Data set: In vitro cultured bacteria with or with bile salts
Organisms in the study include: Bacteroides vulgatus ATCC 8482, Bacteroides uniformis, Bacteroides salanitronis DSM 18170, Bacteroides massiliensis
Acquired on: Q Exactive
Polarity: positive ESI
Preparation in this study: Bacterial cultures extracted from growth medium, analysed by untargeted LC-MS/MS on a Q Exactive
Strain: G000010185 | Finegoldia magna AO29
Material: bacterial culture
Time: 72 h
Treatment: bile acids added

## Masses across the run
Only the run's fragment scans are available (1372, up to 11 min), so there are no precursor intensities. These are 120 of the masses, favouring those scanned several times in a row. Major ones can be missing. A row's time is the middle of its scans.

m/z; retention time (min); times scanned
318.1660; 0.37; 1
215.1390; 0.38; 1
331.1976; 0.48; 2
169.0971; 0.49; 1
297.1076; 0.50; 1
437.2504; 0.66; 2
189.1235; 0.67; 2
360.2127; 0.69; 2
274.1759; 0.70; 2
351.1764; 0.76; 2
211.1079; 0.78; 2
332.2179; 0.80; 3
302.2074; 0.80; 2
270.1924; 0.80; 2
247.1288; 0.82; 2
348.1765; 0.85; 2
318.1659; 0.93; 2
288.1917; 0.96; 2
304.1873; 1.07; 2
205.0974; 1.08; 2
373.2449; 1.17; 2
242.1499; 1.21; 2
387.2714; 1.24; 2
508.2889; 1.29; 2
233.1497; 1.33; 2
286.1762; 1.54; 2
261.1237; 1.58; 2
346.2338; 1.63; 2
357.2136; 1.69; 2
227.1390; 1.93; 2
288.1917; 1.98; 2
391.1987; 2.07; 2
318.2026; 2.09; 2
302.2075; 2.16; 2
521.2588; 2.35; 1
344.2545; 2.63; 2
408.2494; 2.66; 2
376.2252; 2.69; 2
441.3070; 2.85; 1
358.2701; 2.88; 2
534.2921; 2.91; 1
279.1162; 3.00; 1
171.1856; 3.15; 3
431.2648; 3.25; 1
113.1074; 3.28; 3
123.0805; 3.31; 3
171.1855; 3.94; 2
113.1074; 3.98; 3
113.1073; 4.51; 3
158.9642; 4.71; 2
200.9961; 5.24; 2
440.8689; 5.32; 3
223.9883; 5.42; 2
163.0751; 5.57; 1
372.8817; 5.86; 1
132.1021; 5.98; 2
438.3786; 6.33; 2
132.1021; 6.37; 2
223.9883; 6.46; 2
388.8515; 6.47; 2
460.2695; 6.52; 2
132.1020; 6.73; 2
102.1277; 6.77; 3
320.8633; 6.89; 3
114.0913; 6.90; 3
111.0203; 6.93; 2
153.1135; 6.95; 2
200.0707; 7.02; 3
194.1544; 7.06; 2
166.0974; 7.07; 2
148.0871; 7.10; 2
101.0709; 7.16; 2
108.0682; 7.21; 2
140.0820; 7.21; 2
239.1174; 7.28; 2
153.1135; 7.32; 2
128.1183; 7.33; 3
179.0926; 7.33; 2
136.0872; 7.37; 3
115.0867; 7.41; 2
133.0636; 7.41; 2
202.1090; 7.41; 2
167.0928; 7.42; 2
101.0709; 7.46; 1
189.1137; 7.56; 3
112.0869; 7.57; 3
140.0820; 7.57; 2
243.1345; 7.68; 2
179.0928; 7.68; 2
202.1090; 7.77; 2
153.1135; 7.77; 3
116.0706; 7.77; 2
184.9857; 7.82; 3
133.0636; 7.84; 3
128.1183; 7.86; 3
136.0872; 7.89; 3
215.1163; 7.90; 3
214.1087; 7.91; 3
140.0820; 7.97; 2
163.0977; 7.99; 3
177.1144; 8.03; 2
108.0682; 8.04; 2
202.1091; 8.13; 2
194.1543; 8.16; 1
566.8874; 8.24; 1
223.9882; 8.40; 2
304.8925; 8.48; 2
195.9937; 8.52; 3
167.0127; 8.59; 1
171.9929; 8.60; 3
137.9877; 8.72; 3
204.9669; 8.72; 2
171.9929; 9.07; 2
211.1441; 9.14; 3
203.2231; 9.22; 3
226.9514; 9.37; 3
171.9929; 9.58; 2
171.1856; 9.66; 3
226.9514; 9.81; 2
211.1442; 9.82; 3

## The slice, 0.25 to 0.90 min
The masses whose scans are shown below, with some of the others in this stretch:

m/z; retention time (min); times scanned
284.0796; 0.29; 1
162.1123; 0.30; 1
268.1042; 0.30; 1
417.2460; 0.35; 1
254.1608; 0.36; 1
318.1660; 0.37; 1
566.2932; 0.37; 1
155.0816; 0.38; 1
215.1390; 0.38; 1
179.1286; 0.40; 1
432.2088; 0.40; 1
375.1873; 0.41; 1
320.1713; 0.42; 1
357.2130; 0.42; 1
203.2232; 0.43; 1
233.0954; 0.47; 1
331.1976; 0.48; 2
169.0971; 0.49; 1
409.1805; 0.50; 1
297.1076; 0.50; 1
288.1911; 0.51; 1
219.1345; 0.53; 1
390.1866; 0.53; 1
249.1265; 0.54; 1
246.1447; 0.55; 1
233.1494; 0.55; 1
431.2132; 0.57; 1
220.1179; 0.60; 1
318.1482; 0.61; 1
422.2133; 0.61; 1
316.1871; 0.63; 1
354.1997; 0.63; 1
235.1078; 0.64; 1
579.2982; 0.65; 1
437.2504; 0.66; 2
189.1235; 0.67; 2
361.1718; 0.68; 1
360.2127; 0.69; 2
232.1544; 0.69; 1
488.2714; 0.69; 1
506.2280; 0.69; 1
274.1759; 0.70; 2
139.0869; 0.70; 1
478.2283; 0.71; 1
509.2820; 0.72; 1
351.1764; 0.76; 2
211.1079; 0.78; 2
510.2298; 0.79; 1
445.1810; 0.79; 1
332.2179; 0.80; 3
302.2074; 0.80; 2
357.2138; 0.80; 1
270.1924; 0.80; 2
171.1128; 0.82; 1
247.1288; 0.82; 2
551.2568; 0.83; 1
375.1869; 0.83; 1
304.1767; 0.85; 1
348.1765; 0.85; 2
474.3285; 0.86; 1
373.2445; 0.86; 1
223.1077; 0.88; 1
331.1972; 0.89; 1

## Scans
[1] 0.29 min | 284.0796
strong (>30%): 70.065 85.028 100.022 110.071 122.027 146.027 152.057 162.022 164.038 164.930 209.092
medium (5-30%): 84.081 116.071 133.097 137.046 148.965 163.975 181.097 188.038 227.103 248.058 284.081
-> Best ion formula, uncertain: C9H18NO7S+. Estimated probability 0.58. Class: Carboxylic acids and derivatives.
Peaks:
284.081 = precursor
248.058 = C9H14NO5S+ (loss of 2 H2O)
188.038 = C7H10NO3S+
164.038 = C5H10NO3S+ (loss of C4H8O4)
162.022 = C5H8NO3S+ (loss of C4H10O4)
146.027 = C5H8NO2S+ (loss of C4H10O5)
122.027 = C3H8NO2S+ (loss of C6H10O5)
116.071 = C5H10NO2+ (loss of C4H8O5S)
100.022 = C4H6NS+ (loss of C5H12O7)
85.028 = C4H5O2+ (loss of C5H13NO5S)
84.081 = C5H10N+ (loss of C4H8O7S)
70.065 = C4H8N+
Chance of each structure for C9H17NO7S [M+H]+:
39% O=C(O)C1CSC(C(O)C(O)C(O)C(O)CO)N1
4% S-glucosyl-cysteine, NC(CSC1OC(CO)C(O)C(O)C1O)C(=O)O
57% none of these

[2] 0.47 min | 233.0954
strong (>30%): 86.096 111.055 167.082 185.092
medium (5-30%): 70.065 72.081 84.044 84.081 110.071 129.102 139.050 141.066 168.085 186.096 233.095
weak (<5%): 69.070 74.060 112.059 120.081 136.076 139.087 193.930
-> Ion C9H17N2O3S+, likely [M+H]+ of C9H16N2O3S; structure open. Estimated probability 0.84.
Peaks:
233.095 = precursor
185.092 = C8H13N2O3+ (loss of CH4S)
167.082 = C8H11N2O2+
141.066 = C6H9N2O2+ (loss of C3H8OS)
139.087 = C7H11N2O+ (loss of C2H6O2S)
139.050 = C6H7N2O2+
129.102 = C6H13N2O+ (loss of C3H4O2S)
120.081 = C8H10N+
111.055 = C5H7N2O+ (loss of C4H10O2S)
86.096 = C5H12N+ (loss of C4H5NO3S)
84.081 = C5H10N+ (loss of C4H7NO3S)
84.044 = C4H6NO+ (loss of C5H11NO2S)
74.060 = C3H8NO+ (loss of C6H9NO2S)
72.081 = C4H10N+ (loss of C5H7NO3S)
70.065 = C4H8N+ (loss of C5H9NO3S)

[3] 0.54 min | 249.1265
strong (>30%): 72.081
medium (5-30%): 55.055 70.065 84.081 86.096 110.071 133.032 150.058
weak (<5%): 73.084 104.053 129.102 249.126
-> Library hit: CSCCC(NC(=O)C(N)C(C)C)C(=O)O; C10H20N2O3S; [M+H]+. Regioisomers cannot be ruled out by MS2.
Peaks:
249.126 = precursor
150.058 = C5H12NO2S+ (piece *NC(CCSC)C(=O)O)
133.032 = C5H9O2S+ (piece *C(CCSC)C(=O)O)
104.053 = C4H10NS+ (loss of C6H11NO3)
86.096 = C5H12N+ (loss of C5H9NO3S)
84.081 = C5H10N+ (loss of C5H11NO3S)
72.081 = C4H10N+ valine immonium
70.065 = C4H8N+ (loss of C6H13NO3S)
55.055 = C4H7+ (loss of C6H14N2O3S)

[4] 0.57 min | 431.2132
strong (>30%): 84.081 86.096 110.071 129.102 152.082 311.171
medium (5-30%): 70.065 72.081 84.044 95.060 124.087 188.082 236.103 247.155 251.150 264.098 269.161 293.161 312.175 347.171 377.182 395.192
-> Ion C18H31N4O8+, likely [M+H]+ of C18H30N4O8; structure open. Estimated probability 0.78.
Peaks:
395.192 = C18H27N4O6+ (loss of 2 H2O)
377.182 = C18H25N4O5+ (loss of 3 H2O)
269.161 = C12H21N4O3+ (loss of C6H10O5)
251.150 = C12H19N4O2+ (loss of C6H12O6)
236.103 = C11H14N3O3+ (loss of C7H17NO5)
188.082 = C10H10N3O+
152.082 = C7H10N3O+
129.102 = C6H13N2O+
124.087 = C6H10N3+
110.071 = C5H8N3+
95.060 = C5H7N2+
86.096 = C5H12N+
84.081 = C5H10N+
84.044 = C4H6NO+
72.081 = C4H10N+
70.065 = C4H8N+
Chance of each structure for C18H30N4O8 [M+H]+:
6% CC(C)CC(NC(=O)C(Cc1c[nH]cn1)NCC1(O)OC(CO)C(O)C1O)C(=O)O (in silico)
5% CC(C)CC(NC(=O)C(Cc1cnc[nH]1)NC1OC(CO)C(O)C(O)C1O)C(=O)O
3% CCC(C)C(NC(=O)C(Cc1c[nH]cn1)NCC1(O)OC(CO)C(O)C1O)C(=O)O (in silico)
86% none of these

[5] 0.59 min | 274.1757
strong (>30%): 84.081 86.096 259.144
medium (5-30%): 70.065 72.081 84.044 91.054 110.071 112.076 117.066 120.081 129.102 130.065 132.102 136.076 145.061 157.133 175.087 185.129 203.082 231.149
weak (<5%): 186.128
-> Best ion formula, uncertain: C12H24N3O4+. This ion alone may not settle the call. Estimated probability 0.88.
Peaks:
185.129 = C9H17N2O2+ (loss of C3H7NO2)
175.087 = C10H11N2O+
157.133 = C8H17N2O+ (loss of C4H7NO3)
145.061 = C5H9N2O3+ (loss of C7H15NO)
136.076 = C8H10NO+
132.102 = C6H14NO2+ (loss of C6H10N2O2)
130.065 = C9H8N+
129.102 = C6H13N2O+ (loss of C6H11NO3)
120.081 = C8H10N+
117.066 = C4H9N2O2+ (loss of C8H15NO2)
112.076 = C6H10NO+ (loss of C6H14N2O3)
110.071 = C5H8N3+ (loss of C7H16O4)
91.054 = C7H7+
86.096 = C5H12N+ (loss of C7H12N2O4)
84.081 = C5H10N+ (loss of C7H14N2O4)
84.044 = C4H6NO+ (loss of C8H18N2O3)
72.081 = C4H10N+
70.065 = C4H8N+

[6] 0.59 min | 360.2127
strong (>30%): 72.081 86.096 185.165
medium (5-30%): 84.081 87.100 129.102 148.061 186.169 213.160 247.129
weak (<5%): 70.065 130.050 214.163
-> Ion C16H30N3O6+, likely [M+H]+ of C16H29N3O6; structure open. Estimated probability 0.97. Class: Polypeptides.
Peaks:
247.129 = C10H19N2O5+ (loss of C6H11NO)
213.160 = C11H21N2O2+ (loss of C5H9NO4)
185.165 = C10H21N2O+ (loss of C6H9NO5)
148.061 = C5H10NO4+
129.102 = C6H13N2O+
86.096 = C5H12N+
84.081 = C5H10N+
72.081 = C4H10N+
70.065 = C4H8N+
Chance of each structure for C16H29N3O6 [M+H]+:
18% Leu-Val-Glu, CC(C)CC(N)C(=O)NC(C(=O)NC(CCC(=O)O)C(=O)O)C(C)C
9% Ile-Val-Glu, CCC(C)C(N)C(=O)NC(C(=O)NC(CCC(=O)O)C(=O)O)C(C)C
4% Val-Leu-Glu, CC(C)CC(NC(=O)C(N)C(C)C)C(=O)NC(CCC(=O)O)C(=O)O
69% none of these

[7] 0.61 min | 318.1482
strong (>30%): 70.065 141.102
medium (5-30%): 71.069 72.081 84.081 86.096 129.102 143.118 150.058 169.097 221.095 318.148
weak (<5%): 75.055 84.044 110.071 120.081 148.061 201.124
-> [M+H]+ of C13H23N3O4S; a weak lead is Pro-Ala-Met, CSCCC(NC(=O)C(C)NC(=O)C1CCCN1)C(=O)O or something close to it. Estimated probability 0.54. Class: Carboxylic acids and derivatives.
Peaks:
318.148 = precursor
221.095 = C8H17N2O3S+ (loss of C5H7NO)
201.124 = C9H17N2O3+ (loss of C4H7NOS)
169.097 = C8H13N2O2+ (loss of C5H11NO2S)
150.058 = C5H12NO2S+ (loss of C8H12N2O2)
143.118 = C7H15N2O+ (loss of C6H9NO3S)
141.102 = C7H13N2O+ (loss of C6H11NO3S)
129.102 = C6H13N2O+ (loss of C7H11NO3S)
86.096 = C5H12N+
84.081 = C5H10N+
72.081 = C4H10N+
70.065 = C4H8N+

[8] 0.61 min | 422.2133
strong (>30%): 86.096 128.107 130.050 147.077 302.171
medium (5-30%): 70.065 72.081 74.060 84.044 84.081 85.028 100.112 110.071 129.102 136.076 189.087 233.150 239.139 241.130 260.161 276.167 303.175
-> Ion C17H32N3O9+, likely [M+H]+ of C17H31N3O9; structure open. Estimated probability 0.77.
Peaks:
302.171 = C13H24N3O5+ (loss of C4H8O4)
260.161 = C11H22N3O4+ (loss of C6H10O5)
239.139 = C12H19N2O3+ (loss of C5H13NO6)
233.150 = C10H21N2O4+ (loss of C7H11NO5)
189.087 = C7H13N2O4+
147.077 = C5H11N2O3+
136.076 = C8H10NO+
130.050 = C5H8NO3+
129.102 = C6H13N2O+
128.107 = C7H14NO+
110.071 = C5H8N3+
100.112 = C6H14N+
86.096 = C5H12N+
85.028 = C4H5O2+
84.081 = C5H10N+
84.044 = C4H6NO+
74.060 = C3H8NO+
72.081 = C4H10N+
70.065 = C4H8N+

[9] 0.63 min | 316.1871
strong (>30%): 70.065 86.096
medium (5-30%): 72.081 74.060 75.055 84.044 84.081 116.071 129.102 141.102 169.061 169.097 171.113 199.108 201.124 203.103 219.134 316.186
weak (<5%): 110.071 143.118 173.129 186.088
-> Ion C14H26N3O5+, likely [M+H]+ of C14H25N3O5; structure open. Estimated probability 0.94. Class: Polypeptides.
Peaks:
316.186 = precursor
219.134 = C9H19N2O4+ (loss of C5H7NO)
203.103 = C8H15N2O4+ (loss of C6H11NO)
201.124 = C9H17N2O3+ (loss of C5H9NO2)
199.108 = C9H15N2O3+ (loss of C5H11NO2)
186.088 = C7H12N3O3+ (loss of C7H14O2)
173.129 = C8H17N2O2+ (loss of C6H9NO3)
171.113 = C8H15N2O2+ (loss of C6H11NO3)
169.097 = C8H13N2O2+ (loss of C6H13NO3)
169.061 = C7H9N2O3+ (loss of C7H17NO2)
143.118 = C7H15N2O+ (loss of C7H11NO4)
141.102 = C7H13N2O+ (loss of C7H13NO4)
129.102 = C6H13N2O+ (loss of C8H13NO4)
116.071 = C5H10NO2+
86.096 = C5H12N+
84.081 = C5H10N+
84.044 = C4H6NO+
75.055 = C2H7N2O+
74.060 = C3H8NO+
72.081 = C4H10N+
70.065 = C4H8N+

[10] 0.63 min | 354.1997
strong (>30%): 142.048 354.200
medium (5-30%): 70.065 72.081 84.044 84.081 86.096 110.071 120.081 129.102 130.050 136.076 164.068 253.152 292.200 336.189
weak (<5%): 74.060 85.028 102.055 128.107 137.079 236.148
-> Ion C15H29N3NaO5+, likely [M+Na]+ of C15H29N3O5; structure open. Estimated probability 0.86.
Peaks:
354.200 = precursor
336.189 = C15H27N3NaO4+ (loss of H2O)
292.200 = C14H27N3NaO2+ (loss of CH2O3)
253.152 = C11H22N2NaO3+ (loss of C4H7NO2)
164.068 = C7H11NNaO2+ (loss of C8H18N2O3)
142.048 = C4H9NNaO3+
136.076 = C8H10NO+
130.050 = C5H8NO3+
129.102 = C6H13N2O+
128.107 = C7H14NO+
120.081 = C8H10N+
110.071 = C5H8N3+
102.055 = C4H8NO2+
86.096 = C5H12N+
85.028 = C4H5O2+
84.081 = C5H10N+
84.044 = C4H6NO+
74.060 = C3H8NO+
72.081 = C4H10N+
70.065 = C4H8N+

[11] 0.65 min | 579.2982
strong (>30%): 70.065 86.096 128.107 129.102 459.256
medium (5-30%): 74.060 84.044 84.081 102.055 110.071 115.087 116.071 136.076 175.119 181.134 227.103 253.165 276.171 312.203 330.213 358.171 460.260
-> Small ions: 136.076 C8H10NO+, 129.102 C6H13N2O+, 128.107 C7H14NO+, 116.071 C5H10NO2+, 115.087 C5H11N2O+, 110.071 C5H8N3+, 102.055 C4H8NO2+, 86.096 C5H12N+, 84.081 C5H10N+, 84.044 C4H6NO+, 74.060 C3H8NO+, 70.065 C4H8N+. Possible markers: 136.076 (tyrosine immonium), 86.096 (leucine or isoleucine immonium), 84.081 (lysine or pipecolate immonium). Ranked ion formulas (unconfirmed): C23H43N6O11+, score 0.13. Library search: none.

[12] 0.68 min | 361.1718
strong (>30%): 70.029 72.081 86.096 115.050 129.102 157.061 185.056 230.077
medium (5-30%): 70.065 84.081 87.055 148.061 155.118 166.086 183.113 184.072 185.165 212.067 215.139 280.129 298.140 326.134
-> [M+H]+ of C14H24N4O7; a weak lead is Leu-Asn-Asp, CC(C)CC(N)C(=O)NC(CC(N)=O)C(=O)NC(CC(=O)O)C(=O)O or something close to it. Estimated probability 0.51.
Peaks:
326.134 = C14H20N3O6+ (loss of H2O + NH3)
298.140 = C13H20N3O5+ (loss of CH5NO2)
280.129 = C13H18N3O4+
230.077 = C8H12N3O5+ (loss of C6H13NO2)
215.139 = C10H19N2O3+ (loss of C4H6N2O4)
212.067 = C8H10N3O4+ (loss of C6H15NO3)
185.165 = C10H21N2O+ (loss of C4H4N2O6)
185.056 = C7H9N2O4+ (loss of C7H16N2O3)
184.072 = C7H10N3O3+ (loss of C7H15NO4)
183.113 = C9H15N2O2+ (loss of C5H10N2O5)
166.086 = C9H12NO2+ (loss of C5H13N3O5)
157.061 = C6H9N2O3+
155.118 = C8H15N2O+
148.061 = C5H10NO4+
129.102 = C6H13N2O+
115.050 = C4H7N2O2+
87.055 = C3H7N2O+
86.096 = C5H12N+
84.081 = C5H10N+
72.081 = C4H10N+
70.065 = C4H8N+
70.029 = C3H4NO+

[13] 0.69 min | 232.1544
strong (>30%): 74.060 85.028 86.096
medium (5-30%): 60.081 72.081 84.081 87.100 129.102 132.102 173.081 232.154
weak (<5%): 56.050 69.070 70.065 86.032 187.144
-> Fragments are those of a acylcarnitine. Mass fits CAR 4:0, C11H21NO4, as [M+H]+. Branching and the place of the chain on the backbone are not determined.
Peaks:
173.081 = C8H13O4+ (loss of C3H9N)
132.102 = C6H14NO2+ (loss of C5H8O2)
86.096 = C5H12N+ (loss of C6H10O4)
85.028 = C4H5O2+ (loss of C7H17NO2)
84.081 = C5H10N+ (loss of C6H12O4)
74.060 = C3H8NO+ (loss of C8H14O3)
72.081 = C4H10N+ (loss of C7H12O4)
69.070 = C5H9+ (loss of C6H13NO4)
60.081 = C3H10N+ (loss of C8H12O4)

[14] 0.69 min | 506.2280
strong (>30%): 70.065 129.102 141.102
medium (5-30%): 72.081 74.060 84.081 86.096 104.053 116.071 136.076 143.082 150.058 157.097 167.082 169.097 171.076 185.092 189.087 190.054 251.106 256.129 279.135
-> Ion C20H36N5O8S+, likely [M+H]+ of C20H35N5O8S; structure open. Estimated probability 0.87.
Peaks:
279.135 = C14H19N2O4+
256.129 = C11H18N3O4+
190.054 = C7H12NO3S+
189.087 = C7H13N2O4+
185.092 = C8H13N2O3+
171.076 = C7H11N2O3+
169.097 = C8H13N2O2+
167.082 = C8H11N2O2+
157.097 = C7H13N2O2+
150.058 = C5H12NO2S+
143.082 = C6H11N2O2+
141.102 = C7H13N2O+
136.076 = C8H10NO+
129.102 = C6H13N2O+
116.071 = C5H10NO2+
104.053 = C4H10NS+
86.096 = C5H12N+
84.081 = C5H10N+
74.060 = C3H8NO+
72.081 = C4H10N+
70.065 = C4H8N+
Chance of each structure for C20H35N5O8S [M+H]+:
19% CSCCC(NC(=O)C(NC(=O)C(CO)NC(=O)C1CCCN1C(=O)C(C)N)C(C)O)C(=O)O (in silico)
81% none of these

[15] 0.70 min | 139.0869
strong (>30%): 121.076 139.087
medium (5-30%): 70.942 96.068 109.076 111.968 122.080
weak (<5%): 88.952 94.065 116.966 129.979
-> Ion C7H11N2O+, likely [M+H]+ of C7H10N2O; structure open. Estimated probability 0.86.
Peaks:
139.087 = precursor
121.076 = C7H9N2+ (loss of H2O)
109.076 = C6H9N2+ (loss of CH2O)
Chance of each structure for C7H10N2O [M+H]+:
8% 3-(2-methyl-1H-imidazol-5-yl)prop-2-en-1-ol, Cc1ncc(C=CCO)[nH]1
7% 3-(5-methyl-1H-imidazol-4-yl)prop-2-en-1-ol, Cc1[nH]cnc1C=CCO
85% none of these

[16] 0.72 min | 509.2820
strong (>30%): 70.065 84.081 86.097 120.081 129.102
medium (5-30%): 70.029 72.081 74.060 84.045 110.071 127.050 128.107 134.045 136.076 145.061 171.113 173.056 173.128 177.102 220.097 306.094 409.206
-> Small ions: 173.056 C6H9N2O4+, 145.061 C5H9N2O3+, 136.076 C8H10NO+, 129.102 C6H13N2O+, 128.107 C7H14NO+, 127.050 C5H7N2O2+, 120.081 C8H10N+, 110.071 C5H8N3+, 86.097 C5H12N+, 84.081 C5H10N+, 84.045 C4H6NO+, 74.060 C3H8NO+, 72.081 C4H10N+, 70.065 C4H8N+, 70.029 C3H4NO+. Possible markers: 136.076 (tyrosine immonium), 120.081 (phenylalanine immonium), 110.071 (histidine immonium). Ranked ion formulas (unconfirmed): C21H41N4O10+, score 0.21. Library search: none.

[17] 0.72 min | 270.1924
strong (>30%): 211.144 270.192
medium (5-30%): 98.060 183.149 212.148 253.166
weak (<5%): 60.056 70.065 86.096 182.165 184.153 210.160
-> [M+H]+ of C12H23N5O2; a weak lead is cyclo(L-Leu-Arg), CC(C)CC1NC(=O)C(CCCNC(=N)N)NC1=O or something close to it. Estimated probability 0.51. Class: Carboxylic acids and derivatives.
Peaks:
270.192 = precursor
253.166 = C12H21N4O2+ (loss of NH3)
211.144 = C11H19N2O2+ (loss of CH5N3)
183.149 = C10H19N2O+ (loss of C2H5N3O)
98.060 = C5H8NO+ (loss of C7H16N4O)
86.096 = C5H12N+ (loss of C7H12N4O2)
Chance of each structure for C12H23N5O2 [M+H]+:
36% cyclo(L-Leu-Arg), CC(C)CC1NC(=O)C(CCCNC(=N)N)NC1=O
8% CCC(C)C1NC(=O)C(CCCNC(=N)N)NC1=O (in silico)
56% none of these

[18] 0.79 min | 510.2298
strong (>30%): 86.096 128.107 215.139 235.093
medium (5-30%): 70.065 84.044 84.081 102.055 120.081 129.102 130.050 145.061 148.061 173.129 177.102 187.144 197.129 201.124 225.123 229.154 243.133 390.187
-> Ion C20H36N3O12+, likely [M+H]+ of C20H35N3O12; structure open. Estimated probability 0.87.
Peaks:
390.187 = C16H28N3O8+ (loss of C4H8O4)
243.133 = C11H19N2O4+
235.093 = C8H15N2O6+
229.154 = C11H21N2O3+
225.123 = C11H17N2O3+
215.139 = C10H19N2O3+
201.124 = C9H17N2O3+
197.129 = C10H17N2O2+
187.144 = C9H19N2O2+
177.102 = C10H13N2O+
173.129 = C8H17N2O2+
148.061 = C5H10NO4+
145.061 = C5H9N2O3+
130.050 = C5H8NO3+
129.102 = C6H13N2O+
128.107 = C7H14NO+
120.081 = C8H10N+
102.055 = C4H8NO2+
86.096 = C5H12N+
84.081 = C5H10N+
84.044 = C4H6NO+
70.065 = C4H8N+

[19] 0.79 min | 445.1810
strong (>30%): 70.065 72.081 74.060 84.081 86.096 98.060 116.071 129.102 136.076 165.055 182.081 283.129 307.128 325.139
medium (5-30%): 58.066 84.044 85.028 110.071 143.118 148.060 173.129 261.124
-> Ion C19H29N2O10+, likely [M+H]+ of C19H28N2O10; structure open. A better scan would help confirm this. Estimated probability 0.73.
Peaks:
325.139 = C15H21N2O6+ (loss of C4H8O4)
307.128 = C15H19N2O5+ (loss of C4H10O5)
283.129 = C13H19N2O5+ (loss of C6H10O5)
261.124 = C14H17N2O3+ (loss of C5H12O7)
182.081 = C9H12NO3+
173.129 = C8H17N2O2+
165.055 = C9H9O3+
148.060 = C5H10NO4+
143.118 = C7H15N2O+
136.076 = C8H10NO+
129.102 = C6H13N2O+
116.071 = C5H10NO2+
98.060 = C5H8NO+
86.096 = C5H12N+
85.028 = C4H5O2+
84.081 = C5H10N+
84.044 = C4H6NO+
74.060 = C3H8NO+
72.081 = C4H10N+
70.065 = C4H8N+
58.066 = C3H8N+

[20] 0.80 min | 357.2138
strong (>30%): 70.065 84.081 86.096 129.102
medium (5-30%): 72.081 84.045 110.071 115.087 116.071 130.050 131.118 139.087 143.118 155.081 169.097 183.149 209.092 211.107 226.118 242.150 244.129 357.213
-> Ion C16H29N4O5+, likely [M+H]+ of C16H28N4O5; structure open. Estimated probability 0.90.
Peaks:
357.213 = precursor
244.129 = C10H18N3O4+ (loss of C6H11NO)
242.150 = C11H20N3O3+ (loss of C5H9NO2)
226.118 = C10H16N3O3+ (loss of C6H13NO2)
211.107 = C10H15N2O3+ (loss of C6H14N2O2)
209.092 = C10H13N2O3+ (loss of C6H16N2O2)
183.149 = C10H19N2O+ (loss of C6H10N2O4)
169.097 = C8H13N2O2+ (loss of C8H16N2O3)
155.081 = C7H11N2O2+
143.118 = C7H15N2O+
139.087 = C7H11N2O+
131.118 = C6H15N2O+
130.050 = C5H8NO3+
129.102 = C6H13N2O+
116.071 = C5H10NO2+
115.087 = C5H11N2O+
110.071 = C5H8N3+
86.096 = C5H12N+
84.081 = C5H10N+
84.045 = C4H6NO+
72.081 = C4H10N+
70.065 = C4H8N+
Chance of each structure for C16H28N4O5 [M+H]+:
6% CCC(C)C(NC(=O)CNC(=O)C(C)NC(=O)C1CCCN1)C(=O)O (in silico)
5% Pro-Gln-Ile, CCC(C)C(NC(=O)C(CCC(N)=O)NC(=O)C1CCCN1)C(=O)O
89% none of these

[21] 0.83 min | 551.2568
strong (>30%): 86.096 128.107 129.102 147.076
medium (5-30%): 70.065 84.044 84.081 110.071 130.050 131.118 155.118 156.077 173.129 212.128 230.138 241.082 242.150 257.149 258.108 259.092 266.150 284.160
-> Best ion formula, uncertain: C22H39N4O12+. Estimated probability 0.59.
Peaks:
284.160 = C13H22N3O4+
266.150 = C13H20N3O3+
259.092 = C10H15N2O6+
258.108 = C10H16N3O5+
257.149 = C12H21N2O4+
242.150 = C11H20N3O3+
241.082 = C10H13N2O5+
230.138 = C11H20NO4+
212.128 = C11H18NO3+
173.129 = C8H17N2O2+
156.077 = C6H10N3O2+
155.118 = C8H15N2O+
147.076 = C5H11N2O3+
131.118 = C6H15N2O+
130.050 = C5H8NO3+
129.102 = C6H13N2O+
128.107 = C7H14NO+
110.071 = C5H8N3+
86.096 = C5H12N+
84.081 = C5H10N+
84.044 = C4H6NO+
70.065 = C4H8N+

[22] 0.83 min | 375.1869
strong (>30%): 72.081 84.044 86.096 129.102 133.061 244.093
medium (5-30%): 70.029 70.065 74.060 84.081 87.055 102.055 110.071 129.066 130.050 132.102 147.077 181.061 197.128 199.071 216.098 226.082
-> [M+H]+ of C15H26N4O7; a weak lead is Leu-Asp-Gln, CC(C)CC(N)C(=O)NC(CC(=O)O)C(=O)NC(CCC(N)=O)C(=O)O or something close to it. Estimated probability 0.51.
Peaks:
244.093 = C9H14N3O5+ (loss of C6H13NO2)
226.082 = C9H12N3O4+ (loss of C6H15NO3)
216.098 = C8H14N3O4+ (loss of C7H13NO3)
199.071 = C8H11N2O4+ (loss of C7H16N2O3)
197.128 = C10H17N2O2+ (loss of C5H10N2O5)
181.061 = C8H9N2O3+ (loss of C7H18N2O4)
147.077 = C5H11N2O3+
133.061 = C4H9N2O3+
132.102 = C6H14NO2+
130.050 = C5H8NO3+
129.102 = C6H13N2O+
129.066 = C5H9N2O2+
110.071 = C5H8N3+
102.055 = C4H8NO2+
87.055 = C3H7N2O+
86.096 = C5H12N+
84.081 = C5H10N+
84.044 = C4H6NO+
74.060 = C3H8NO+
72.081 = C4H10N+
70.065 = C4H8N+
70.029 = C3H4NO+

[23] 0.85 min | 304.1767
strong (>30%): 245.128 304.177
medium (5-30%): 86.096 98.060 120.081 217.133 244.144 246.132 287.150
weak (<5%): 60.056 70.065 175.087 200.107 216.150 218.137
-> Likely N=C(N)NCCCC1NC(=O)C(Cc2ccccc2)NC1=O or a close isomer (C15H21N5O2, [M+H]+). Estimated probability 0.76. Class: Carboxylic acids and derivatives.
Peaks:
304.177 = precursor
287.150 = C15H19N4O2+ (loss of NH3)
245.128 = C14H17N2O2+ (loss of CH5N3)
244.144 = C14H18N3O+ (loss of CH4N2O)
217.133 = C13H17N2O+ (loss of C2H5N3O)
200.107 = C13H14NO+ (loss of C2H8N4O)
120.081 = C8H10N+ (loss of C7H12N4O2)
98.060 = C5H8NO+
86.096 = C5H12N+

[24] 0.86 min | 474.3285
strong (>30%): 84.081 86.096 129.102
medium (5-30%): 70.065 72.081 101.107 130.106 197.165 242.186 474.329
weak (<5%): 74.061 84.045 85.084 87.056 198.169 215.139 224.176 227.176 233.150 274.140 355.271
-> Ion C22H44N5O6+, likely [M+H]+ of C22H43N5O6; structure open. Estimated probability 0.98.
Peaks:
474.329 = precursor
242.186 = C12H24N3O2+
233.150 = C10H21N2O4+
224.176 = C12H22N3O+
215.139 = C10H19N2O3+
197.165 = C11H21N2O+
129.102 = C6H13N2O+
101.107 = C5H13N2+
86.096 = C5H12N+
84.081 = C5H10N+
72.081 = C4H10N+
70.065 = C4H8N+

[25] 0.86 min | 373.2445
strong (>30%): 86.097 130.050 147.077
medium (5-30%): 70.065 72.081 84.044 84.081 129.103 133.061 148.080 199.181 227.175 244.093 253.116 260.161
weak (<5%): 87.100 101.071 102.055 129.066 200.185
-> [M+H]+ of C17H32N4O5; a weak lead is Ile-Ile-Gln, CCC(C)C(N)C(=O)NC(C(=O)NC(CCC(N)=O)C(=O)O)C(C)CC or something close to it. Estimated probability 0.52.
Peaks:
260.161 = C11H22N3O4+ (loss of C6H11NO)
244.093 = C9H14N3O5+ (loss of C8H19N)
227.175 = C12H23N2O2+ (loss of C5H10N2O3)
199.181 = C11H23N2O+ (loss of C6H10N2O4)
147.077 = C5H11N2O3+
133.061 = C4H9N2O3+
130.050 = C5H8NO3+
129.103 = C6H13N2O+
86.097 = C5H12N+
84.081 = C5H10N+
84.044 = C4H6NO+
72.081 = C4H10N+
70.065 = C4H8N+
Chance of each structure for C17H32N4O5 [M+H]+:
12% Ile-Ile-Gln, CCC(C)C(N)C(=O)NC(C(=O)NC(CCC(N)=O)C(=O)O)C(C)CC
4% Ile-Leu-Gln, CCC(C)C(N)C(=O)NC(CC(C)C)C(=O)NC(CCC(N)=O)C(=O)O
3% Leu-Leu-Gln, CC(C)CC(N)C(=O)NC(CC(C)C)C(=O)NC(CCC(N)=O)C(=O)O
81% none of these

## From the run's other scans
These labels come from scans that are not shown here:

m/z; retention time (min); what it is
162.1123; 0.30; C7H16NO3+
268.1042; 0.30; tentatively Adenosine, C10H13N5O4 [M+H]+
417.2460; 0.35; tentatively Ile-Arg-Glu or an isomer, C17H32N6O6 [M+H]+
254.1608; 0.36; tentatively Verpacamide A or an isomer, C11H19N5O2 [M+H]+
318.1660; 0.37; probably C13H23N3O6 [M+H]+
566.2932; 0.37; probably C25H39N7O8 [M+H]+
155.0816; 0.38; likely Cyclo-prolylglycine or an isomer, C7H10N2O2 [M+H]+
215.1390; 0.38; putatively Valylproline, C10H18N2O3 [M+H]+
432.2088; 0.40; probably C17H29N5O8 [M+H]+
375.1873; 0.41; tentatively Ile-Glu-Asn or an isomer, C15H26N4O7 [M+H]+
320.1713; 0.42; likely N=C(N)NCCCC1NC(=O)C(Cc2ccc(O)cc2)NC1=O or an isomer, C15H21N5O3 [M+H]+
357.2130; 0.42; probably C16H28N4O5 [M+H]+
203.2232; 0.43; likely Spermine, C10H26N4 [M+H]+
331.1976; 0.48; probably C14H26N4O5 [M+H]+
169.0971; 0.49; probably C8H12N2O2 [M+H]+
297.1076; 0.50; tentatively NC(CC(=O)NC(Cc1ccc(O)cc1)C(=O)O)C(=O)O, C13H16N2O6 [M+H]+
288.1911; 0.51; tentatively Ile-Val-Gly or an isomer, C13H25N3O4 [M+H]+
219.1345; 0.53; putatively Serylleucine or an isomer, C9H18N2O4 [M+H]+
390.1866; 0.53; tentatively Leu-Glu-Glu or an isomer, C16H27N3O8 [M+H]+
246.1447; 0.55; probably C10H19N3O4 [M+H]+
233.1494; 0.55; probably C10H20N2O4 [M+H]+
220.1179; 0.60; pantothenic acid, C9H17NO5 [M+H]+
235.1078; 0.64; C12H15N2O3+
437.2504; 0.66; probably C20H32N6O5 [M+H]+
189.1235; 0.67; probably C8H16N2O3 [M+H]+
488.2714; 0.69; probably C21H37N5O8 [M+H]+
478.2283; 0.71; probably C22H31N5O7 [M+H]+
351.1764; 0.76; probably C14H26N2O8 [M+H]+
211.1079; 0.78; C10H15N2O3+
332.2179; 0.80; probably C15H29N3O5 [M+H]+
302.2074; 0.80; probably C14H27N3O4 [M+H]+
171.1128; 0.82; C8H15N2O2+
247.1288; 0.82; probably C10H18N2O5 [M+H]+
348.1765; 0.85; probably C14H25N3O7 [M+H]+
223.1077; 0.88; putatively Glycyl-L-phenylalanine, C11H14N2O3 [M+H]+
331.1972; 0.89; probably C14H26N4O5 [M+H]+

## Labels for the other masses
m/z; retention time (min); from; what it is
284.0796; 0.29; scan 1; tentatively C9H18NO7S+
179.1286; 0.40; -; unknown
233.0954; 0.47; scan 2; probably C9H16N2O3S [M+H]+
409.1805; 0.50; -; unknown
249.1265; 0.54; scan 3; putatively CSCCC(NC(=O)C(N)C(C)C)C(=O)O, C10H20N2O3S [M+H]+
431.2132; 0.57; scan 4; probably C18H30N4O8 [M+H]+
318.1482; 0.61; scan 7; tentatively Pro-Ala-Met or an isomer, C13H23N3O4S [M+H]+
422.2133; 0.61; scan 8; probably C17H31N3O9 [M+H]+
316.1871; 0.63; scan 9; probably C14H25N3O5 [M+H]+
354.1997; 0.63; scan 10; probably C15H29N3O5 [M+Na]+
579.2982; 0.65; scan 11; unknown
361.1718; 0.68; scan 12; tentatively Leu-Asn-Asp or an isomer, C14H24N4O7 [M+H]+
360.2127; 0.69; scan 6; probably C16H29N3O6 [M+H]+
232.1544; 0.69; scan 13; CAR 4:0, C11H21NO4 [M+H]+
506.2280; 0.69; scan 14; probably C20H35N5O8S [M+H]+
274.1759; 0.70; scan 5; tentatively C12H24N3O4+
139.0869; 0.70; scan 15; probably C7H10N2O [M+H]+
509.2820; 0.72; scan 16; unknown
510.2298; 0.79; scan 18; probably C20H35N3O12 [M+H]+
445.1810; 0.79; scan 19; probably C19H28N2O10 [M+H]+
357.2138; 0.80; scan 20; probably C16H28N4O5 [M+H]+
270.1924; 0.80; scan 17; tentatively cyclo(L-Leu-Arg) or an isomer, C12H23N5O2 [M+H]+
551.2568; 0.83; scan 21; tentatively C22H39N4O12+
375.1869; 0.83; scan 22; tentatively Leu-Asp-Gln or an isomer, C15H26N4O7 [M+H]+
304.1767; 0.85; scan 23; likely N=C(N)NCCCC1NC(=O)C(Cc2ccccc2)NC1=O or an isomer, C15H21N5O2 [M+H]+
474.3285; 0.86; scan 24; probably C22H43N5O6 [M+H]+
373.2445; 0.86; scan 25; tentatively Ile-Ile-Gln or an isomer, C17H32N4O5 [M+H]+